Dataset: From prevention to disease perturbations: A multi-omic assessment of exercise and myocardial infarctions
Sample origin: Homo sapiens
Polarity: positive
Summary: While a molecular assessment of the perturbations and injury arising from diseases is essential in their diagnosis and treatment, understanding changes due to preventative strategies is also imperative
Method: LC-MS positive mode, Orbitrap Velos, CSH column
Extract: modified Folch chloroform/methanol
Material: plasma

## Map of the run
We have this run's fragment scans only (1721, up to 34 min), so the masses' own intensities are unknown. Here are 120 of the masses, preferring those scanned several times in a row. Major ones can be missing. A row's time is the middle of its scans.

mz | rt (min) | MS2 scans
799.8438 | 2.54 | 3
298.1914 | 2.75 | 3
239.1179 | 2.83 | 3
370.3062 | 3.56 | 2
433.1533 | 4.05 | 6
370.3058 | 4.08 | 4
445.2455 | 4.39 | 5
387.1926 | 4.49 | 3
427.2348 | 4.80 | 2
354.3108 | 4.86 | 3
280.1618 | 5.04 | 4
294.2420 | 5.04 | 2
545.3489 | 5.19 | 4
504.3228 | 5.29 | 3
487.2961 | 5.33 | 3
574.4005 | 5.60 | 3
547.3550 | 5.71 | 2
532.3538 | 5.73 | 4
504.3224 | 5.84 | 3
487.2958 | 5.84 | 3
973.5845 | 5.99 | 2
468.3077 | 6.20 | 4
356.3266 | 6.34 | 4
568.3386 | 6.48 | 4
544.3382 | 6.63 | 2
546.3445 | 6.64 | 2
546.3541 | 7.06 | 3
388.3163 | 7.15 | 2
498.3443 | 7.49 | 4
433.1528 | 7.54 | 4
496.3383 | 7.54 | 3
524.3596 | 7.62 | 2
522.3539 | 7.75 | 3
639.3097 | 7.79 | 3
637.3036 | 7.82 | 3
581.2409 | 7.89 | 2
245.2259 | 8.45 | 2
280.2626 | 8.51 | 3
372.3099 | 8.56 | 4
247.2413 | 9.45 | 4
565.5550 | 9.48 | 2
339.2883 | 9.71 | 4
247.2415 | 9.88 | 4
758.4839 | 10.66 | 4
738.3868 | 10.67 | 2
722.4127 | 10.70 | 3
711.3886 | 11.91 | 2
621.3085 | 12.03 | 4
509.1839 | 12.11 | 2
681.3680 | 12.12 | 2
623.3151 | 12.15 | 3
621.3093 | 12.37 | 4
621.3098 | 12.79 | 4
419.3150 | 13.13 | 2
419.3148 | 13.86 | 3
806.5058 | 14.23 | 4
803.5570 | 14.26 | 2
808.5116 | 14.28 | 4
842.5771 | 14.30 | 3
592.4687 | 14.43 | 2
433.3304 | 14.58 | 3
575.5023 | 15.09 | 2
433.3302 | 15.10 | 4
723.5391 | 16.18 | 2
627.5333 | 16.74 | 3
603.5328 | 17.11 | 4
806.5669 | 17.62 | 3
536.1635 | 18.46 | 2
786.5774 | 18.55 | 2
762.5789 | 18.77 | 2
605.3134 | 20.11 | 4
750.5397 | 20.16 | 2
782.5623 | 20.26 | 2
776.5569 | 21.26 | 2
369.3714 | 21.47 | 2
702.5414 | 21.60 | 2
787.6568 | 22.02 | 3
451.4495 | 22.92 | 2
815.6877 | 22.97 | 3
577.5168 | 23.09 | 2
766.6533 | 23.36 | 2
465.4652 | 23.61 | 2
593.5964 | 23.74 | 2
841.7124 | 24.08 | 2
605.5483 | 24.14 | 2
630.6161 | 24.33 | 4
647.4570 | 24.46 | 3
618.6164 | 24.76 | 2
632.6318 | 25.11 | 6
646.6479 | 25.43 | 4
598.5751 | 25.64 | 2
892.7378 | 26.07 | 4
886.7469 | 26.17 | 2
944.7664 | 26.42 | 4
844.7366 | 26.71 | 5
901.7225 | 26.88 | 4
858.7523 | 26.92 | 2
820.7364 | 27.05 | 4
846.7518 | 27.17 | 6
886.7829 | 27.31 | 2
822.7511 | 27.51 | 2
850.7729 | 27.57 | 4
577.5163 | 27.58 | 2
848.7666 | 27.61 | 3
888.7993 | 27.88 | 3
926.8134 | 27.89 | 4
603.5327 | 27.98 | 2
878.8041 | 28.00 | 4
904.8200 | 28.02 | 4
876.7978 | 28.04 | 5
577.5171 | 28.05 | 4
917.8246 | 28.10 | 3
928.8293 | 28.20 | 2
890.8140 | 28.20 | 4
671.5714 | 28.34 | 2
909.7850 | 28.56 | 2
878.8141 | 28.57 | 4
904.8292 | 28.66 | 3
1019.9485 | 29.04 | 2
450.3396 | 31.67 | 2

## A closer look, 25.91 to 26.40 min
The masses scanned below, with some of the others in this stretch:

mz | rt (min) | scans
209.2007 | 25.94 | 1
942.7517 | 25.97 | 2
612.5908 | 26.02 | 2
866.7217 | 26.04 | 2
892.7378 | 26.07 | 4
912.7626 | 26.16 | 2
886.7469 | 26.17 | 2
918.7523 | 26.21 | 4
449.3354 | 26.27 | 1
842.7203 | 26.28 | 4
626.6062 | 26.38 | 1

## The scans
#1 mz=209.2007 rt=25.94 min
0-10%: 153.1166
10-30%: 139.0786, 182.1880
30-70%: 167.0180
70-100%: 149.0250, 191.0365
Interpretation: The ion is C13H25N2+. A better scan would help confirm this. Much of the strong signal is not assigned to this ion.

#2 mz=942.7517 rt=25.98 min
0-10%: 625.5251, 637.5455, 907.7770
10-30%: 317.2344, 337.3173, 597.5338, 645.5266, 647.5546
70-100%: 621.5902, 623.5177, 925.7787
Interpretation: Ion formula probably C61H100NO6+. A better scan would help confirm this.

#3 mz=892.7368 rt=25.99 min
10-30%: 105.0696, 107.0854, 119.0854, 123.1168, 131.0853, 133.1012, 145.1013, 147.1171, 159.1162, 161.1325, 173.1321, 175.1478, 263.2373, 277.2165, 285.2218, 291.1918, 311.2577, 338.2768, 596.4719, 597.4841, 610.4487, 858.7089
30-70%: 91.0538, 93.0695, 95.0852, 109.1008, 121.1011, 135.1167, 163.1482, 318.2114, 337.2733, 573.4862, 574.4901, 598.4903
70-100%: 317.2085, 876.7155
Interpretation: The ion is C57H98NO6+. (p = 0.98). Class: Glycerolipids.
Assigned peaks:
91.0538: C7H7+
93.0695: C7H9+
95.0852: C7H11+
105.0696: C8H9+
107.0854: C8H11+
109.1008: C8H13+
119.0854: C9H11+
121.1011: C9H13+
123.1168: C9H15+
131.0853: C10H11+
133.1012: C10H13+
135.1167: C10H15+
145.1013: C11H13+
147.1171: C11H15+
159.1162: C12H15+
161.1325: C12H17+
163.1482: C12H19+
173.1321: C13H17+
175.1478: C13H19+
263.2373: C18H31O+
277.2165: C18H29O2+
285.2218: C20H29O+
311.2577: C19H35O3+
337.2733: C21H37O3+
573.4862: C37H65O4+
610.4487: C38H60NO5+
858.7089: C57H94O5+•
876.7155: C57H96O6+•

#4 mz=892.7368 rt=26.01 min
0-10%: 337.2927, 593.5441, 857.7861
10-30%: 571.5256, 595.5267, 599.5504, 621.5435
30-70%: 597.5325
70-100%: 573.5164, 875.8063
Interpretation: Ion formula probably C57H98NO6+.

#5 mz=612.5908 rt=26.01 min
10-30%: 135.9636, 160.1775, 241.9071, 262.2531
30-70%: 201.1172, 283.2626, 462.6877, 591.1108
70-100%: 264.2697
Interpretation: Ion formula probably C38H78NO4+.

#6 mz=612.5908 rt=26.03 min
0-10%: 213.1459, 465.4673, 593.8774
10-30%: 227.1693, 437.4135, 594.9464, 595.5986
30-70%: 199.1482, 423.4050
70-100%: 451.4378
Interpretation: Ion formula probably C38H78NO4+. (p = 0.83).
Assigned peaks:
199.1482: C15H19+
465.4673: C31H61O2+

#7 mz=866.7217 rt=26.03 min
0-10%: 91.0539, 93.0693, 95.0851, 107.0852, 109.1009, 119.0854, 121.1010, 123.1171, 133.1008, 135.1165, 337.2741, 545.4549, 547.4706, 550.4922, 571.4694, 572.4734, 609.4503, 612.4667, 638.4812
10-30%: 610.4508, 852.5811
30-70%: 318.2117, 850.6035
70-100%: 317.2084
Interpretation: Ion formula probably C55H96NO6+. A better scan would help confirm this.

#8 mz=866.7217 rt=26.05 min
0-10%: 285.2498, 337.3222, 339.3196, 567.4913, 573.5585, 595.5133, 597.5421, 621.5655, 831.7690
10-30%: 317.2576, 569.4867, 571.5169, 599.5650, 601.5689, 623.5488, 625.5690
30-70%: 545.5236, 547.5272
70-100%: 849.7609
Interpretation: Ion formula probably C55H96NO6+.

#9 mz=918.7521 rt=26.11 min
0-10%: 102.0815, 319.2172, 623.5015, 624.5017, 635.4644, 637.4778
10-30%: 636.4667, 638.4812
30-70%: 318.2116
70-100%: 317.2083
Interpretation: Ion formula probably C59H100NO6+.

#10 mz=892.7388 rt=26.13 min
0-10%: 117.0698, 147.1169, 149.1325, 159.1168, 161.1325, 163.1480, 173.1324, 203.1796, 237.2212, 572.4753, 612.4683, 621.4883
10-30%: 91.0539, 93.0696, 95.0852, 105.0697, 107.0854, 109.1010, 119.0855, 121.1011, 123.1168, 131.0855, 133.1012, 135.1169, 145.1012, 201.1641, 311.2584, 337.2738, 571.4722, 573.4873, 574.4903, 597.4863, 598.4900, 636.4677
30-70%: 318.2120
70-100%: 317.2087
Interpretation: The ion is C57H98NO6+. (p = 0.91). Class: Glycerolipids.
Assigned peaks:
91.0539: C7H7+
93.0696: C7H9+
95.0852: C7H11+
105.0697: C8H9+
107.0854: C8H11+
109.1010: C8H13+
117.0698: C9H9+
119.0855: C9H11+
121.1011: C9H13+
123.1168: C9H15+
131.0855: C10H11+
133.1012: C10H13+
135.1169: C10H15+
145.1012: C11H13+
147.1169: C11H15+
149.1325: C11H17+
159.1168: C12H15+
161.1325: C12H17+
163.1480: C12H19+
173.1324: C13H17+
201.1641: C15H21+
203.1796: C15H23+
237.2212: C16H29O+
311.2584: C19H35O3+
337.2738: C21H37O3+
571.4722: C37H63O4+
573.4873: C37H65O4+
597.4863: C39H65O4+
621.4883: C41H65O4+

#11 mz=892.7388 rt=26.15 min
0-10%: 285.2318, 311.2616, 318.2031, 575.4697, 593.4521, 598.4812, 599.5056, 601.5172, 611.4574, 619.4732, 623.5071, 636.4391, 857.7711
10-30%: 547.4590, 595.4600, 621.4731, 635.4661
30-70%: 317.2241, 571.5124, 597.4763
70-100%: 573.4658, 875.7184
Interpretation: Ion formula probably C57H98NO6+. (p = 0.76). Class: Glycerolipids.
Assigned peaks:
547.4590: C34H61NO4+•
571.5124: C41H65N+•
573.4658: C40H61O2+
595.4600: C38H61NO4+•
597.4763: C38H63NO4+•
601.5172: C39H69O4+
619.4732: C41H63O4+
621.4731: C40H63NO4+•
635.4661: C41H63O5+

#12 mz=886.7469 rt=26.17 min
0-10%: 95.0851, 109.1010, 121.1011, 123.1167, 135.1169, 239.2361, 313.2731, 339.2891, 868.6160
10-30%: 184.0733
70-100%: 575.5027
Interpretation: Ion C55H100NO7+, likely [M+NH4]+ of C55H96O7; structure open. (p = 0.88).
Assigned peaks:
95.0851: C7H11+
109.1010: C8H13+
121.1011: C9H13+
123.1167: C9H15+
135.1169: C10H15+
239.2361: C16H31O+
313.2731: C19H37O3+
339.2891: C21H39O3+
575.5027: C37H67O4+

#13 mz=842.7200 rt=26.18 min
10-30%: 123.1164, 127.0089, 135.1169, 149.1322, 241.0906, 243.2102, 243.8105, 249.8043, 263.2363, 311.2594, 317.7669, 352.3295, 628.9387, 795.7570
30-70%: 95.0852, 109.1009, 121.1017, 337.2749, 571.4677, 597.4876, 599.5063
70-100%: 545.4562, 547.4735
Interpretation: triacylglycerol; TG 50:5; C53H92O6; [M+NH4]+.
Assigned peaks:
95.0852: C7H11+
109.1009: C8H13+
121.1017: C9H13+
123.1164: C9H15+
135.1169: C10H15+
149.1322: C11H17+
243.2102: C18H27+
263.2363: C18H31O+
311.2594: C19H35O3+
337.2749: C21H37O3+
545.4562: C35H61O4+
547.4735: C35H63O4+
597.4876: C39H65O4+

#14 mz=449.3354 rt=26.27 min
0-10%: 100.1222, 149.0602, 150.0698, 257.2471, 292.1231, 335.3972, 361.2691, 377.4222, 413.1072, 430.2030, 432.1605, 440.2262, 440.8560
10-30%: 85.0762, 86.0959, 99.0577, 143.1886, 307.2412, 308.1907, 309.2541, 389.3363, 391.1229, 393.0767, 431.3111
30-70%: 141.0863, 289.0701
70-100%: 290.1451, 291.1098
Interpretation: Fragments with one fitting formula: 86.0959 C5H12N+, 85.0762 C4H9N2+. Commonly read as 86.0959 (leucine or isoleucine immonium), though other structures fit.

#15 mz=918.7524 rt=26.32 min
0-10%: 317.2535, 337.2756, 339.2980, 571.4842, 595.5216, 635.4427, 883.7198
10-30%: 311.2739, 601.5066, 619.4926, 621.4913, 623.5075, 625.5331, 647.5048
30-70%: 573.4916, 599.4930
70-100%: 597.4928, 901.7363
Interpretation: The ion is C59H100NO6+. (p = 1.00). Class: Glycerolipids.
Assigned peaks:
311.2739: C23H35+
571.4842: C41H63O+
573.4916: C40H63NO+•
595.5216: C44H67+
597.4928: C42H63NO+•
599.4930: C38H65NO4+•
601.5066: C38H67NO4+•
619.4926: C38H67O6+
625.5331: C45H69O+
647.5048: C43H67O4+
883.7198: C59H95O5+

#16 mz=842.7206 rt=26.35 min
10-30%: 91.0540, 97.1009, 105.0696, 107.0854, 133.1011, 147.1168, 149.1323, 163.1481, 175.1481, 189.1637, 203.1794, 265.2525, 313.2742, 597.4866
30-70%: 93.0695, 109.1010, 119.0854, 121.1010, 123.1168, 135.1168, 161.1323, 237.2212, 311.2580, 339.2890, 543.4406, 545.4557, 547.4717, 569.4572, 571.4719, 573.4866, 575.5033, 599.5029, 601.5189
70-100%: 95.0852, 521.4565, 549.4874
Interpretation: Level 3: TG 50:5 | C53H92O6 | [M+NH4]+.
Assigned peaks:
91.0540: C7H7+
93.0695: C7H9+
95.0852: C7H11+
97.1009: C7H13+
105.0696: C8H9+
107.0854: C8H11+
109.1010: C8H13+
119.0854: C9H11+
121.1010: C9H13+
123.1168: C9H15+
133.1011: C10H13+
135.1168: C10H15+
147.1168: C11H15+
149.1323: C11H17+
161.1323: C12H17+
163.1481: C12H19+
175.1481: C13H19+
189.1637: C14H21+
203.1794: C15H23+
237.2212: C16H29O+
265.2525: C18H33O+
311.2580: C19H35O3+
313.2742: C19H37O3+
339.2890: C21H39O3+
521.4565: C33H61O4+
543.4406: C35H59O4+
545.4557: C35H61O4+
547.4717: C35H63O4+
549.4874: C35H65O4+
569.4572: C37H61O4+
571.4719: C37H63O4+
573.4866: C37H65O4+
575.5033: C37H67O4+
597.4866: C39H65O4+
599.5029: C39H67O4+
601.5189: C39H69O4+

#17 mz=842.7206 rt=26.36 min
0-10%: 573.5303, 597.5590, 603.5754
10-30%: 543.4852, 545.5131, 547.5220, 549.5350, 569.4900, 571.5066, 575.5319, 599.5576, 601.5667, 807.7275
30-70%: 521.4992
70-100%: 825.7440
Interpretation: Ion formula probably C53H96NO6+.

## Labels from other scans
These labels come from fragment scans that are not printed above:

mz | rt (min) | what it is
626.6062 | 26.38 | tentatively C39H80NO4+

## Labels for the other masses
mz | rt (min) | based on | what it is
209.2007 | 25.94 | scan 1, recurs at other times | probably C13H25N2+ (the spectrum may be mixed) (perhaps background, or a peak's tail)
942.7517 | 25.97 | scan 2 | tentatively C61H100NO6+
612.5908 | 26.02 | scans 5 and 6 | tentatively C38H78NO4+
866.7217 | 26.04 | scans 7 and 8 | tentatively C55H96NO6+
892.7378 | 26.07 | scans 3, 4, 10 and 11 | C57H98NO6+
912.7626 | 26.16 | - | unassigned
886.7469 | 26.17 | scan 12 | probably C55H96O7 [M+NH4]+
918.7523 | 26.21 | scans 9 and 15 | tentatively C59H100NO6+
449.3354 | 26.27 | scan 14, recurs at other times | unassigned (perhaps background, or a peak's tail)
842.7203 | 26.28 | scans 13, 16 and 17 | TG 50:5, C53H92O6 [M+NH4]+